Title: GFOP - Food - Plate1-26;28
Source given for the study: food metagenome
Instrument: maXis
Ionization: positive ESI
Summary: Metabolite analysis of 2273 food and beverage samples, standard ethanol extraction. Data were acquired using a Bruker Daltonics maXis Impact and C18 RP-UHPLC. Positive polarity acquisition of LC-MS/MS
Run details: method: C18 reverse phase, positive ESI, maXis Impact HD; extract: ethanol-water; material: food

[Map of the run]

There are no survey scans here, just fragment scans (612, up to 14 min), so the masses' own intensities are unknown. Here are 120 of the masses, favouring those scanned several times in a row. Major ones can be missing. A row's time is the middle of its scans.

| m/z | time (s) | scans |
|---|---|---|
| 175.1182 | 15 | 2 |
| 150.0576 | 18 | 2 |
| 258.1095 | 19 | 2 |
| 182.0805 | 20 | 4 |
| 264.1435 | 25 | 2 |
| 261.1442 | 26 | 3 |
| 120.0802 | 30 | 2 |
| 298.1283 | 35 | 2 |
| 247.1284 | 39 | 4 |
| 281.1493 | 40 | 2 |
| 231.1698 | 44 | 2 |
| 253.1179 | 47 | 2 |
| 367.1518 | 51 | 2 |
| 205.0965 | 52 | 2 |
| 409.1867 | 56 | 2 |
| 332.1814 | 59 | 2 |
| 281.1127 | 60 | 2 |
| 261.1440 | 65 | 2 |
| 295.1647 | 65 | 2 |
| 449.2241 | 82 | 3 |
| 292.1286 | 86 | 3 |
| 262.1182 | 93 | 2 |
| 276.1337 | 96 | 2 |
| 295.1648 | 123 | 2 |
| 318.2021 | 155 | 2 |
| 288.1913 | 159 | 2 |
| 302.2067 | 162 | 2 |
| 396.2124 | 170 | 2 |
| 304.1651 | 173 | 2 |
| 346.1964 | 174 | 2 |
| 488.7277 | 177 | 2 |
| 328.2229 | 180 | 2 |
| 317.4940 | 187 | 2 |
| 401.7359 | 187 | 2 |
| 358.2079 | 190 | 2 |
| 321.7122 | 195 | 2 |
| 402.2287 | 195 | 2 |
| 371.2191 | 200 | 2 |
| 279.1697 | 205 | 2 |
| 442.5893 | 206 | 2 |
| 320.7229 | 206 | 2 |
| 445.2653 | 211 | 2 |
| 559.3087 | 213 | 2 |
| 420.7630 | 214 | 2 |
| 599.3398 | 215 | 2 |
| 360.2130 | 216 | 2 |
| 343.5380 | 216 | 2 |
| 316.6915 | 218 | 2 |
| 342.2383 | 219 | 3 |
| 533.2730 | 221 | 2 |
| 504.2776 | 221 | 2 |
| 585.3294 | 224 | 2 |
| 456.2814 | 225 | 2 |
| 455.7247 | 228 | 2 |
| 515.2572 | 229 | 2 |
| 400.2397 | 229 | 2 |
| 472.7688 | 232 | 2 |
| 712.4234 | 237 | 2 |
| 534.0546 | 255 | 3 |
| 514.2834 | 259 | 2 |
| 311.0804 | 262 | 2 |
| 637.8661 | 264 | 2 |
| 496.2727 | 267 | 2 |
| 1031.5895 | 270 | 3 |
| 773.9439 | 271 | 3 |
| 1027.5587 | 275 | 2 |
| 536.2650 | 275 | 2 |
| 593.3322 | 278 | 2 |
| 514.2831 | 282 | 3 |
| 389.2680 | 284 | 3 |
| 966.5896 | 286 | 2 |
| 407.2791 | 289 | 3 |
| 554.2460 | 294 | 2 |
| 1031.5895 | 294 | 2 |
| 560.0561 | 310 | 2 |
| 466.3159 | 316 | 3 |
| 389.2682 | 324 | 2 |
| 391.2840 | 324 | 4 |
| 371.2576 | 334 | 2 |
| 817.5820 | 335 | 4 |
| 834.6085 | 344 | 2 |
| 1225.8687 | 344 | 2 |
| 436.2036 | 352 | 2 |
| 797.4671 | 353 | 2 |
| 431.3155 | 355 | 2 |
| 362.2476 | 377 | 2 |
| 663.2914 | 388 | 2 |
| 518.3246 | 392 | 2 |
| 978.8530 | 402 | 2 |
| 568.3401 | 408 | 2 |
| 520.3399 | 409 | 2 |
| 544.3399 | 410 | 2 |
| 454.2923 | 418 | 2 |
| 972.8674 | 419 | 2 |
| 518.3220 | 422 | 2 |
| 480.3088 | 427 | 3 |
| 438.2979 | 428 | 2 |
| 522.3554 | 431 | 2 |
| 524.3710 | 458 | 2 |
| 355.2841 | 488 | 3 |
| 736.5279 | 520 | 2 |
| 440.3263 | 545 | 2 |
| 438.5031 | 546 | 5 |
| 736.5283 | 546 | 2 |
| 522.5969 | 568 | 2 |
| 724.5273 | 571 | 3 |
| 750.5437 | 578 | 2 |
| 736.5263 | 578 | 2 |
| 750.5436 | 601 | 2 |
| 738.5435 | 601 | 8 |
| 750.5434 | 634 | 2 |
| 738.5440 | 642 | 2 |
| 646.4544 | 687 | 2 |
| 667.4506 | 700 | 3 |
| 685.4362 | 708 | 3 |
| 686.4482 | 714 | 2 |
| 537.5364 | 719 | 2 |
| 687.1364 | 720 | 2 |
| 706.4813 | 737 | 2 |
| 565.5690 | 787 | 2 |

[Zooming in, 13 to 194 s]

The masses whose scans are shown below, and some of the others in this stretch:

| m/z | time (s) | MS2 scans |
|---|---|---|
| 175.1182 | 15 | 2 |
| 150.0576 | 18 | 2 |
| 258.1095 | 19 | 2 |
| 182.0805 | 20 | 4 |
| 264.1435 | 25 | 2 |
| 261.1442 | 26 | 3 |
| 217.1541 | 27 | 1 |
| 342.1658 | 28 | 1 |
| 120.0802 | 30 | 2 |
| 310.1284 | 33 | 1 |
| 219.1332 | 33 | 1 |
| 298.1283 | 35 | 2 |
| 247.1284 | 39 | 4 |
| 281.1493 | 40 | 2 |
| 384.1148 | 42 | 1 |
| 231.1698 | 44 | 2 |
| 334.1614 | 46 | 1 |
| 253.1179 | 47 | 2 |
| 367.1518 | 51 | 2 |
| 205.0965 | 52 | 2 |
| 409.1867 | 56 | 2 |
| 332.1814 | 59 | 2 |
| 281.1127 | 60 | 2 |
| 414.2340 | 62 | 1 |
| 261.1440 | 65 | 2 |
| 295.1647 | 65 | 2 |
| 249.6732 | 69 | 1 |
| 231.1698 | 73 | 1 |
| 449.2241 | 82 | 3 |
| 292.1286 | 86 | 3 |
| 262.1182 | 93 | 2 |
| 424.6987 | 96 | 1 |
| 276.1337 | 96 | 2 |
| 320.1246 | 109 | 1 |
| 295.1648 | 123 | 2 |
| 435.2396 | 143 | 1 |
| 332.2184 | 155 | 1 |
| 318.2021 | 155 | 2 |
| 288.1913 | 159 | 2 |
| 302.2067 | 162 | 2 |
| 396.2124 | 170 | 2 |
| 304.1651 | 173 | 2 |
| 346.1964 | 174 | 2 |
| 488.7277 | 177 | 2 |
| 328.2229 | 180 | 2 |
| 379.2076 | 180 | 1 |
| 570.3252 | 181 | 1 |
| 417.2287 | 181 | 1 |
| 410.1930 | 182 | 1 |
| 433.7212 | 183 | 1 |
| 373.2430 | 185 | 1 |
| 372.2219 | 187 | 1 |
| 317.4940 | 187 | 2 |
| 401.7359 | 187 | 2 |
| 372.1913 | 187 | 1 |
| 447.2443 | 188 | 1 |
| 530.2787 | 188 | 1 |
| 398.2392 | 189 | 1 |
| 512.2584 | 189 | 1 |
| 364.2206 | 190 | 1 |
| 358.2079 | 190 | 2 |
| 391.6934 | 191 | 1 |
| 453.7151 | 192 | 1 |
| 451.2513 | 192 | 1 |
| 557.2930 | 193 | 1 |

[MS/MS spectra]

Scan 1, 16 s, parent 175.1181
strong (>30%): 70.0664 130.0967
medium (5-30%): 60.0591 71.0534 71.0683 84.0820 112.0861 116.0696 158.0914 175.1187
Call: [M+H]+, C6H14N4O2, N=C(N)NCCCC(N)C(=O)O, Arginine [level 2]. Compound class: Carboxylic acids and derivatives.
Peaks:
- 112.0861 C5H10N3+ (CH5NO2 lost)
- 116.0696 C5H10NO2+ (piece *CCCC(N)C(=O)O)
- 130.0967 C5H12N3O+ (CH3NO lost)
- 158.0914 C6H12N3O2+ (NH3 lost)
- 175.1187 precursor

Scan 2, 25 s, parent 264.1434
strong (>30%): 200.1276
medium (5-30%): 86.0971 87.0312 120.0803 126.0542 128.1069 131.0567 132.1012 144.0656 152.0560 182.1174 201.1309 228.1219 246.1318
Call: Likely formula C11H21NO6 ([M+H]+, ion C11H22NO6+). Class: Carboxylic acids and derivatives.
Chance of each structure for C11H21NO6 [M+H]+:
- CC(C)CC(NCC(=O)C(O)C(O)CO)C(=O)O, p=19%
- CC(C)CC(NCC1(O)OCC(O)C1O)C(=O)O (in silico), p=16%
- none of these, p=65%
Peaks:
- 86.0971 C5H12N+
- 126.0542 C6H8NO2+
- 128.1069 C7H14NO+
- 132.1012 C6H14NO2+
- 144.0656 C6H10NO3+
- 182.1174 C10H16NO2+
- 200.1276 C10H18NO3+ (CH2O2 + H2O lost)
- 228.1219 C11H18NO4+ (2 H2O lost)
- 246.1318 C11H20NO5+ (H2O lost)

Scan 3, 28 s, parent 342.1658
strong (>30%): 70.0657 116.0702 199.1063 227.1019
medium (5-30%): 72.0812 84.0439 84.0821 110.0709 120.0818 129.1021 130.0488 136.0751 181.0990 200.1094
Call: Likely formula C15H23N3O6 ([M+H]+, ion C15H24N3O6+).
Chance of each structure for C15H23N3O6 [M+H]+:
- Pro-Glu-Pro, O=C(O)CCC(NC(=O)C1CCCN1)C(=O)N1CCCC1C(=O)O, p=24%
- none of these, p=76%
Peaks:
- 70.0657 C4H8N+
- 72.0812 C4H10N+
- 84.0439 C4H6NO+
- 110.0709 C5H8N3+
- 116.0702 C5H10NO2+
- 130.0488 C5H8NO3+
- 136.0751 C8H10NO+
- 199.1063 C9H15N2O3+
- 227.1019 C10H15N2O4+

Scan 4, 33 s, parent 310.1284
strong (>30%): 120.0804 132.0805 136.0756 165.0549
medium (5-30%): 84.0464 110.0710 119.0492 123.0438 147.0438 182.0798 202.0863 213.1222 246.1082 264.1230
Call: Composition C15H20NO6+; not identified further. Class: Carboxylic acids and derivatives.
Chance of each structure for C15H21NO7 [M+H-H2O]+:
- O=CC(NC(Cc1ccccc1)C(=O)O)C(O)C(O)C(O)CO, p=27%
- none of these, p=73%
Peaks:
- 119.0492 C8H7O+
- 123.0438 C7H7O2+
- 132.0805 C9H10N+
- 136.0756 C8H10NO+
- 147.0438 C9H7O2+
- 165.0549 C9H9O3+
- 182.0798 C9H12NO3+
- 202.0863 C12H12NO2+
- 264.1230 C14H18NO4+ (CH2O2 lost)

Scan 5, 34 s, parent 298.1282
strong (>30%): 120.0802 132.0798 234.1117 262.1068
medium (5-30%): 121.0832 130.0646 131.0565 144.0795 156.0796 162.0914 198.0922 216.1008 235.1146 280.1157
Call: Likely formula C14H19NO6 ([M+H]+, ion C14H20NO6+). Class: Carboxylic acids and derivatives.
Chance of each structure for C14H19NO6 [M+H]+:
- O=C(O)C(Cc1ccccc1)NCC1(O)OCC(O)C1O, p=28%
- O=CC(NC(Cc1ccccc1)C(=O)O)C(O)C(O)CO (in silico), p=5%
- O=C(O)C(Cc1ccccc1)N=CC(O)C(O)C(O)CO (in silico), p=3%
- none of these, p=64%
Peaks:
- 130.0646 C9H8N+
- 132.0798 C9H10N+
- 144.0795 C10H10N+
- 156.0796 C11H10N+
- 162.0914 C10H12NO+
- 216.1008 C13H14NO2+
- 234.1117 C13H16NO3+ (CH2O2 + H2O lost)
- 262.1068 C14H16NO4+ (2 H2O lost)
- 280.1157 C14H18NO5+ (H2O lost)

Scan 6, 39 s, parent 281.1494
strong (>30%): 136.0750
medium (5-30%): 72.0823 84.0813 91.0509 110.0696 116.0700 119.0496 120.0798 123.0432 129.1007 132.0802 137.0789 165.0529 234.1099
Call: Likely formula C14H20N2O4 ([M+H]+, ion C14H21N2O4+). Class: Carboxylic acids and derivatives.
Chance of each structure for C14H20N2O4 [M+H]+:
- CCCC(N)C(=O)NC(Cc1ccc(O)cc1)C(=O)O, p=11%
- Tyrosyl-Valine, CC(C)C(NC(=O)C(N)Cc1ccc(O)cc1)C(=O)O, p=5%
- CCC(CN)C(=O)NC(Cc1ccc(O)cc1)C(=O)O, p=3%
- none of these, p=81%
Peaks:
- 84.0813 C5H10N+
- 116.0700 C5H10NO2+
- 119.0496 C8H7O+
- 123.0432 C7H7O2+
- 132.0802 C9H10N+
- 136.0750 C8H10NO+

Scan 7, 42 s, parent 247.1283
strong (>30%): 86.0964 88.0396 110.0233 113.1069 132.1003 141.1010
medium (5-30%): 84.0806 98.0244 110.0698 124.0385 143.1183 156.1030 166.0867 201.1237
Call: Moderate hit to aspartylleucine, CC(C)CC(NC(=O)C(N)CC(=O)O)C(=O)O; C10H18N2O5 as [M+H]+. The formula is firmer than the structure.
Peaks:
- 84.0806 C5H10N+
- 86.0964 C5H12N+
- 88.0396 C3H6NO2+
- 110.0233 C5H4NO2+
- 113.1069 C6H13N2+
- 124.0385 C6H6NO2+
- 141.1010 C7H13N2O+
- 143.1183 C7H15N2O+

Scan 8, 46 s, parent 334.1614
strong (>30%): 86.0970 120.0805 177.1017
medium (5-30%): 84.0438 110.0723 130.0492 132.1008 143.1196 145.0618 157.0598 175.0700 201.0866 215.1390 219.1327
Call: Low-mass fragments fit 157.0598 C6H9N2O3+, 130.0492 C5H8NO3+, 84.0438 C4H6NO+.

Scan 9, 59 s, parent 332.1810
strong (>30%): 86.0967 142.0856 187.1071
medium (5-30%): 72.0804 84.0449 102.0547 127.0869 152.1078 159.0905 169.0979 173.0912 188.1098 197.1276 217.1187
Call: Likely formula C14H25N3O6 ([M+H]+, ion C14H26N3O6+).
Chance of each structure for C14H25N3O6 [M+H]+:
- Glu-Ala-Ile, CCC(C)C(NC(=O)C(C)NC(=O)C(N)CCC(=O)O)C(=O)O, p=8%
- Glu-Ala-Leu, CC(C)CC(NC(=O)C(C)NC(=O)C(N)CCC(=O)O)C(=O)O, p=3%
- none of these, p=89%
Peaks:
- 72.0804 C4H10N+
- 84.0449 C4H6NO+
- 86.0967 C5H12N+
- 102.0547 C4H8NO2+
- 127.0869 C6H11N2O+
- 142.0856 C7H12NO2+
- 159.0905 C10H11N2+
- 173.0912 C7H13N2O3+
- 187.1071 C8H15N2O3+
- 197.1276 C10H17N2O2+

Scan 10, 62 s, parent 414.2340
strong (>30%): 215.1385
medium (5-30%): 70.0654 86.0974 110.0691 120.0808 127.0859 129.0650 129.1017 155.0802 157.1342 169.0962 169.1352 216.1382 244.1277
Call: Likely formula C18H31N5O6 ([M+H]+, ion C18H32N5O6+).
Chance of each structure for C18H31N5O6 [M+H]+:
- CC(NC(=O)C(N)CCC(N)=O)C(=O)N1CCCC1C(=O)NC(C(=O)O)C(C)C (in silico), p=8%
- CC(N)C(=O)NC(CCC(N)=O)C(=O)N1CCCC1C(=O)NC(C(=O)O)C(C)C (in silico), p=6%
- none of these, p=86%
Peaks:
- 70.0654 C4H8N+
- 127.0859 C6H11N2O+
- 129.0650 C5H9N2O2+
- 155.0802 C7H11N2O2+
- 169.0962 C8H13N2O2+
- 215.1385 C10H19N2O3+
- 216.1382 C14H18NO+
- 244.1277 C10H18N3O4+

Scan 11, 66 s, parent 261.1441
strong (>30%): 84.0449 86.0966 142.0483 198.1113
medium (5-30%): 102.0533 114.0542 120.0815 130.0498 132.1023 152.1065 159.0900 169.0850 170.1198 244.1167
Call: [M+H]+ of C11H20N2O5. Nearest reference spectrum gamma-Glutamylleucine, CC(C)CC(NC(=O)CCC(N)C(=O)O)C(=O)O; the fit is partial, so an isomer is as likely. Class: Organic acids and derivatives > Carboxylic acids and derivatives.
Peaks:
- 84.0449 C4H6NO+
- 86.0966 C5H12N+
- 114.0542 C5H8NO2+
- 130.0498 C5H8NO3+
- 132.1023 C6H14NO2+
- 152.1065 C9H14NO+
- 198.1113 C10H16NO3+ (CH5NO2 lost)

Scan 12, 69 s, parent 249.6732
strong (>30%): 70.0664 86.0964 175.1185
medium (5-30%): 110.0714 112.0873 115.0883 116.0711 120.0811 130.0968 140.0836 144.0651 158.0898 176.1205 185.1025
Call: No confident match or formula.

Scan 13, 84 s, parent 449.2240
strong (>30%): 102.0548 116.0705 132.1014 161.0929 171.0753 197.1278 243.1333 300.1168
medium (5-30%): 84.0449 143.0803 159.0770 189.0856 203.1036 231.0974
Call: Likely formula C18H32N4O9 ([M+H]+, ion C18H33N4O9+).
Chance of each structure for C18H32N4O9 [M+H]+:
- CC(C)CC(NC(=O)C(CCC(=O)O)NC(=O)C(NC(=O)C(N)CO)C(C)O)C(=O)O (in silico), p=11%
- CCC(C)C(NC(=O)C(CCC(=O)O)NC(=O)C(NC(=O)C(N)CO)C(C)O)C(=O)O (in silico), p=5%
- none of these, p=84%
Peaks:
- 84.0449 C4H6NO+
- 102.0548 C4H8NO2+
- 116.0705 C5H10NO2+
- 132.1014 C6H14NO2+
- 143.0803 C6H11N2O2+
- 171.0753 C7H11N2O3+
- 189.0856 C7H13N2O4+
- 197.1278 C10H17N2O2+
- 203.1036 C11H13N3O+•
- 231.0974 C9H15N2O5+
- 243.1333 C11H19N2O4+
- 300.1168 C12H18N3O6+

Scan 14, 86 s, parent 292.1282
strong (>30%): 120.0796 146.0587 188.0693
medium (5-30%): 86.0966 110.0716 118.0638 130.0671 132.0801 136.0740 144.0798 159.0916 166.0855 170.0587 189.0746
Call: Composition C14H18N3O4+; not identified further. Class: Carboxylic acids and derivatives.
Peaks:
- 86.0966 C5H12N+
- 110.0716 C5H8N3+
- 118.0638 C8H8N+
- 132.0801 C9H10N+
- 144.0798 C10H10N+
- 146.0587 C9H8NO+
- 159.0916 C10H11N2+
- 166.0855 C9H12NO2+
- 170.0587 C11H8NO+
- 188.0693 C11H10NO2+

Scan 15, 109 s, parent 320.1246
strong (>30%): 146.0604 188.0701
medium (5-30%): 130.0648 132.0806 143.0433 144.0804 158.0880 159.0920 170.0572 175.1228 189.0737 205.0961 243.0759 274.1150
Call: Tentatively aspartyltryptophan, NC(CC(=O)O)C(=O)NC(Cc1c[nH]c2ccccc12)C(=O)O or a related isomer (C15H17N3O5, [M+H]+). Class: Carboxylic acids and derivatives.
Peaks:
- 130.0648 C9H8N+
- 132.0806 C9H10N+
- 144.0804 C10H10N+
- 146.0604 C9H8NO+
- 159.0920 C10H11N2+
- 170.0572 C8H10O4+•
- 175.1228 C11H15N2+
- 188.0701 C11H10NO2+
- 205.0961 C11H13N2O2+
- 243.0759 C13H11N2O3+ (C2H7NO2 lost)

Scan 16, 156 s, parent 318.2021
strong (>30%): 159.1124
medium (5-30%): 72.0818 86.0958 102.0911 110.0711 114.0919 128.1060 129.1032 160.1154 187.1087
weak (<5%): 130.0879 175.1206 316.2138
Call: Likely formula C14H27N3O5 ([M+H]+, ion C14H28N3O5+). Class: Carboxylic acids and derivatives. This scan alone may not settle the call.
Chance of each structure for C14H27N3O5 [M+H]+:
- Ser-Val-Leu, CC(C)CC(NC(=O)C(NC(=O)C(N)CO)C(C)C)C(=O)O, p=7%
- Ser-Val-Ile, CCC(C)C(NC(=O)C(NC(=O)C(N)CO)C(C)C)C(=O)O, p=5%
- none of these, p=88%
Peaks:
- 86.0958 C5H12N+
- 102.0911 C5H12NO+
- 110.0711 C5H8N3+
- 114.0919 C6H12NO+
- 128.1060 C7H14NO+
- 159.1124 C7H15N2O2+

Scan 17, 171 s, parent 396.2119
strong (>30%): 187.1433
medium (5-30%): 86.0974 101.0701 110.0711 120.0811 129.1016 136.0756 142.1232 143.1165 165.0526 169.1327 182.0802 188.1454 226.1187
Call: Likely formula C19H29N3O6 ([M+H]+, ion C19H30N3O6+). Class: Polypeptides.
Chance of each structure for C19H29N3O6 [M+H]+:
- Thr-Leu-Tyr, CC(C)CC(NC(=O)C(N)C(C)O)C(=O)NC(Cc1ccc(O)cc1)C(=O)O, p=27%
- Thr-Ile-Tyr, CCC(C)C(NC(=O)C(N)C(C)O)C(=O)NC(Cc1ccc(O)cc1)C(=O)O, p=11%
- none of these, p=62%
Peaks:
- 101.0701 C4H9N2O+
- 110.0711 C5H8N3+
- 136.0756 C8H10NO+
- 143.1165 C7H15N2O+
- 169.1327 C9H17N2O+
- 182.0802 C9H12NO3+
- 187.1433 C9H19N2O2+
- 226.1187 C10H16N3O3+

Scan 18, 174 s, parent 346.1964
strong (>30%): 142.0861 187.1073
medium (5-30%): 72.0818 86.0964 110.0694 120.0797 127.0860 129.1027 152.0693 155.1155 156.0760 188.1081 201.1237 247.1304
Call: Likely formula C15H27N3O6 ([M+H]+, ion C15H28N3O6+).
Peaks:
- 86.0964 C5H12N+
- 127.0860 C6H11N2O+
- 142.0861 C7H12NO2+
- 152.0693 C8H10NO2+
- 156.0760 C6H10N3O2+
- 187.1073 C8H15N2O3+

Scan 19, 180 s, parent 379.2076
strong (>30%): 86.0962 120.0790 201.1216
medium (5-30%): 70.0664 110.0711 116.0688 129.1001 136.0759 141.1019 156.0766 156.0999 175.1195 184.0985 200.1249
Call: Low-mass fragments fit 141.1019 C7H13N2O+, 136.0759 C8H10NO+, 86.0962 C5H12N+. Commonly read as 136.0759 (tyrosine immonium), 86.0962 (leucine or isoleucine immonium), though other structures fit.

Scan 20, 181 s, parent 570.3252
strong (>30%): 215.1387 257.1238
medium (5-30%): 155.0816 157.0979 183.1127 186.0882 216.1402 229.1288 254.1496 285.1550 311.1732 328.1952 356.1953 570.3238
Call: Likely formula C25H43N7O8 ([M+H]+, ion C25H44N7O8+). Class: Polypeptides.
Chance of each structure for C25H43N7O8 [M+H]+:
- CC(N)C(=O)NCC(=O)NCC(=O)NC(C)C(=O)NC(C(=O)N1CCCC1C(=O)NC(C(=O)O)C(C)C)C(C)C (in silico), p=7%
- CC(NC(=O)CN)C(=O)NCC(=O)NC(C)C(=O)NC(C(=O)N1CCCC1C(=O)NC(C(=O)O)C(C)C)C(C)C (in silico), p=3%
- none of these, p=90%
Peaks:
- 155.0816 C7H11N2O2+
- 183.1127 C9H15N2O2+
- 215.1387 C10H19N2O3+
- 229.1288 C9H17N4O3+
- 254.1496 C12H20N3O3+
- 257.1238 C10H17N4O4+
- 285.1550 C12H21N4O4+
- 311.1732 C19H23N2O2+
- 570.3238 precursor

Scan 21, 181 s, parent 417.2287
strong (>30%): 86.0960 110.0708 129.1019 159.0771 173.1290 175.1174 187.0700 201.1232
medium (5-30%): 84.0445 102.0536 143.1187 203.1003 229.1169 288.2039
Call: Low-mass fragments fit 110.0708 C5H8N3+, 86.0960 C5H12N+, 84.0445 C4H6NO+. Commonly read as 110.0708 (histidine immonium), 86.0960 (leucine or isoleucine immonium), 84.0445 (glutamate or glutamine fragment), though other structures fit.

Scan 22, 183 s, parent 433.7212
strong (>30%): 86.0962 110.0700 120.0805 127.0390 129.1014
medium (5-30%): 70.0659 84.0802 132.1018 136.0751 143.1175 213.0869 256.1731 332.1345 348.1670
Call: Low-mass fragments fit 143.1175 C7H15N2O+, 136.0751 C8H10NO+, 132.1018 C6H14NO2+, 127.0390 C6H7O3+, 86.0962 C5H12N+, 84.0802 C5H10N+. Commonly read as 136.0751 (tyrosine immonium), 86.0962 (leucine or isoleucine immonium), 84.0802 (lysine or pipecolate immonium), though other structures fit.

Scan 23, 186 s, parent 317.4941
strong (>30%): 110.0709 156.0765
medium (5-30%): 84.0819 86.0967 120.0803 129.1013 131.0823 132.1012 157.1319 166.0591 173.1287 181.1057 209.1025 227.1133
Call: Low-mass fragments fit 110.0709 C5H8N3+, 86.0967 C5H12N+. Commonly read as 110.0709 (histidine immonium), 86.0967 (leucine or isoleucine immonium), though other structures fit.

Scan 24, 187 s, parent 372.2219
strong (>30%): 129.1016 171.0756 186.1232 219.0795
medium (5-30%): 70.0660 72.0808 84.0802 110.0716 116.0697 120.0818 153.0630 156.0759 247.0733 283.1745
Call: Low-mass fragments fit 171.0756 C7H11N2O3+, 156.0759 C6H10N3O2+, 116.0697 C5H10NO2+, 84.0802 C5H10N+, 72.0808 C4H10N+. Commonly read as 84.0802 (lysine or pipecolate immonium), though other structures fit.

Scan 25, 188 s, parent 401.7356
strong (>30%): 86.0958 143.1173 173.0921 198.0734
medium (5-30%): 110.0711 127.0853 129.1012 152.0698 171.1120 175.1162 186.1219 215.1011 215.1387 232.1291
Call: Low-mass fragments fit 143.1173 C7H15N2O+, 86.0958 C5H12N+. Commonly read as 86.0958 (leucine or isoleucine immonium), though other structures fit.

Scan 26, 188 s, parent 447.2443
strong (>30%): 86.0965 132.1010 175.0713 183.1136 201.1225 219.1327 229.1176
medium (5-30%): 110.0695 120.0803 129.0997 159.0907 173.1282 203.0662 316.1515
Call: Likely formula C19H34N4O8 ([M+H]+, ion C19H35N4O8+).
Peaks:
- 86.0965 C5H12N+
- 132.1010 C6H14NO2+
- 159.0907 C10H11N2+
- 173.1282 C8H17N2O2+
- 175.0713 C6H11N2O4+
- 201.1225 C9H17N2O3+
- 203.0662 C7H11N2O5+
- 219.1327 C9H19N2O4+
- 229.1176 C10H17N2O4+

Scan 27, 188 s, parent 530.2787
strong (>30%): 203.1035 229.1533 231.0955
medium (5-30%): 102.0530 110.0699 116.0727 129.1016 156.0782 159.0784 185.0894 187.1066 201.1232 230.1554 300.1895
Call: No confident match or formula.

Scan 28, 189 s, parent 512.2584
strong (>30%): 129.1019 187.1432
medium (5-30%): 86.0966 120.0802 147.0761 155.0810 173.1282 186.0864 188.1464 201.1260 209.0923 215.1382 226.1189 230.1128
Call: Low-mass fragments fit 155.0810 C7H11N2O2+, 147.0761 C5H11N2O3+, 86.0966 C5H12N+. Commonly read as 86.0966 (leucine or isoleucine immonium), though other structures fit.

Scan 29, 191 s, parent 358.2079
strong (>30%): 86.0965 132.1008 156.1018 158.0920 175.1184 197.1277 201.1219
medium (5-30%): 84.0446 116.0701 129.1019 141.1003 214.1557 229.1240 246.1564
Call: Low-mass fragments fit 156.1018 C8H14NO2+, 116.0701 C5H10NO2+, 86.0965 C5H12N+, 84.0446 C4H6NO+. Commonly read as 86.0965 (leucine or isoleucine immonium), 84.0446 (glutamate or glutamine fragment), though other structures fit.

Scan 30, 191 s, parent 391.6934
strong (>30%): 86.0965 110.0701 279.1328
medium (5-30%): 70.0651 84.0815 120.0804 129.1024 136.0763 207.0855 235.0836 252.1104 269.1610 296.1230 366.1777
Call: Low-mass fragments fit 110.0701 C5H8N3+, 86.0965 C5H12N+, 70.0651 C4H8N+. Commonly read as 110.0701 (histidine immonium), 86.0965 (leucine or isoleucine immonium), 70.0651 (proline immonium), though other structures fit.

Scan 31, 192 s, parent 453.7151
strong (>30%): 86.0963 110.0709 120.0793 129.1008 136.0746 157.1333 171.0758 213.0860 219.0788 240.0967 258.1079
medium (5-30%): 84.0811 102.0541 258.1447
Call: Low-mass fragments fit 171.0758 C7H11N2O3+, 157.1333 C8H17N2O+, 110.0709 C5H8N3+, 102.0541 C4H8NO2+, 86.0963 C5H12N+, 84.0811 C5H10N+. Commonly read as 110.0709 (histidine immonium), 86.0963 (leucine or isoleucine immonium), 84.0811 (lysine or pipecolate immonium), though other structures fit.

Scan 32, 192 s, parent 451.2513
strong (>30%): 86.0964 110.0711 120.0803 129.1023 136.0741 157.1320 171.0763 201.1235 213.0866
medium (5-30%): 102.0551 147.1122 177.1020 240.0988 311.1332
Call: Low-mass fragments fit 147.1122 C6H15N2O2+, 102.0551 C4H8NO2+, 86.0964 C5H12N+. Commonly read as 86.0964 (leucine or isoleucine immonium), though other structures fit.

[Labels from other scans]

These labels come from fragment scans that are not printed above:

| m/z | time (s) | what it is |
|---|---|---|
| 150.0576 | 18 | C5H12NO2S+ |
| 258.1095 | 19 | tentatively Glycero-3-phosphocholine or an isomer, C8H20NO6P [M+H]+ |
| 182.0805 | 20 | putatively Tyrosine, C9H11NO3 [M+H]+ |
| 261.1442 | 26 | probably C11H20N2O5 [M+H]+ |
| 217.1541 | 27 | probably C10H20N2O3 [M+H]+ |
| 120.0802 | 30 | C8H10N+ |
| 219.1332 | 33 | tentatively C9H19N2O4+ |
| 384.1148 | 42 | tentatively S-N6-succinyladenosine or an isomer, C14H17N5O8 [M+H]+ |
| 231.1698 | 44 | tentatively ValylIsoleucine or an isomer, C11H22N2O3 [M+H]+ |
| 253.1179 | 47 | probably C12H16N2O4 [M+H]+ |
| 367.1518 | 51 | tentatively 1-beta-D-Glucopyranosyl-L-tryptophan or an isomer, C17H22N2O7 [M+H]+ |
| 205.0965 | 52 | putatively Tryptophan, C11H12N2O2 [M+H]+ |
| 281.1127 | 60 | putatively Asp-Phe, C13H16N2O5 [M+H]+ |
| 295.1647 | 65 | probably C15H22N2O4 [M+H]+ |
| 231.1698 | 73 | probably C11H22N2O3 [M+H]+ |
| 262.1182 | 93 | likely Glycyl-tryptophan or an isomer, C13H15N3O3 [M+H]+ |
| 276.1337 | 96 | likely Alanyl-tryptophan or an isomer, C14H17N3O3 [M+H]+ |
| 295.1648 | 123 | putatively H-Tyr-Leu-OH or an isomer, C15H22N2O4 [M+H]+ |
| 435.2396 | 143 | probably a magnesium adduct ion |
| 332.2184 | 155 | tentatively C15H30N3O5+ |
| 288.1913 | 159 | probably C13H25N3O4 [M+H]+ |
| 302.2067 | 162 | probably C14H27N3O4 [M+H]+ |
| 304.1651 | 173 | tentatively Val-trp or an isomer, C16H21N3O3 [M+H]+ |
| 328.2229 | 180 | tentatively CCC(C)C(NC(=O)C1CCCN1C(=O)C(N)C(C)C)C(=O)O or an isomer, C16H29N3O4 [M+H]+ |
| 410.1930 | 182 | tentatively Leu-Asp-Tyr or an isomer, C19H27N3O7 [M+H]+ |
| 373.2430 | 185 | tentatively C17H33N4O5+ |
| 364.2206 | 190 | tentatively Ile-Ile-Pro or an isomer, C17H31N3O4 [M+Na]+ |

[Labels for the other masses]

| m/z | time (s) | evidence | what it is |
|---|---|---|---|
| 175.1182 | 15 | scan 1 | putatively Arginine, C6H14N4O2 [M+H]+ |
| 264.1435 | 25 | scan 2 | probably C11H21NO6 [M+H]+ |
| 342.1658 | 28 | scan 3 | probably C15H23N3O6 [M+H]+ |
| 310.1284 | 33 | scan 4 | C15H20NO6+ |
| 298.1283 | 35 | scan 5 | probably C14H19NO6 [M+H]+ |
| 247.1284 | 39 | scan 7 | tentatively aspartylleucine or an isomer, C10H18N2O5 [M+H]+ |
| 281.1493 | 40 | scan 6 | probably C14H20N2O4 [M+H]+ |
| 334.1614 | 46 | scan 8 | unknown |
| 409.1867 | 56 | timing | probably [2M+H]+ of the molecule that gives 205.0965 (putatively Tryptophan) |
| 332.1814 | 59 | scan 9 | probably C14H25N3O6 [M+H]+ |
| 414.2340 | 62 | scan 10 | probably C18H31N5O6 [M+H]+ |
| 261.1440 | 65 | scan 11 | tentatively gamma-Glutamylleucine or an isomer, C11H20N2O5 [M+H]+ |
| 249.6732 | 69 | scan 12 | unknown |
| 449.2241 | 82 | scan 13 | probably C18H32N4O9 [M+H]+ |
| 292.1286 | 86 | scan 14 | C14H18N3O4+ |
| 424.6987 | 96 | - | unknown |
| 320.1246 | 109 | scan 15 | tentatively aspartyltryptophan or an isomer, C15H17N3O5 [M+H]+ |
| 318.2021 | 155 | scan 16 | probably C14H27N3O5 [M+H]+ |
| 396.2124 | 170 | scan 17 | probably C19H29N3O6 [M+H]+ |
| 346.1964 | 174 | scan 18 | probably C15H27N3O6 [M+H]+ |
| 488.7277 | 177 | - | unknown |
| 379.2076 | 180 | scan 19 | unknown |
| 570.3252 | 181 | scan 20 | probably C25H43N7O8 [M+H]+ |
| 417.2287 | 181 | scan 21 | unknown |
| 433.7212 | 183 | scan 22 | unknown |
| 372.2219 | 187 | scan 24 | unknown |
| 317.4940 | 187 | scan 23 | unknown |
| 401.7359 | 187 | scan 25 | unknown |
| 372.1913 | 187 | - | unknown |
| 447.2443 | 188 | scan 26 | probably C19H34N4O8 [M+H]+ |
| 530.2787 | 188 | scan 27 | unknown |
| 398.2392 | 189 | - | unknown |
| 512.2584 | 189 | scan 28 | unknown |
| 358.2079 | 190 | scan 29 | unknown |
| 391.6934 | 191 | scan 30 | unknown |
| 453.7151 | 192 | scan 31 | unknown |
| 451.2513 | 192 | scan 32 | unknown |
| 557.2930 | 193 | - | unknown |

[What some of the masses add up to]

- At 52 s, 2 masses probably come from one molecule, putatively Tryptophan (C11H12N2O2): 205.0965 [M+H]+ and 409.1867 [2M+H]+.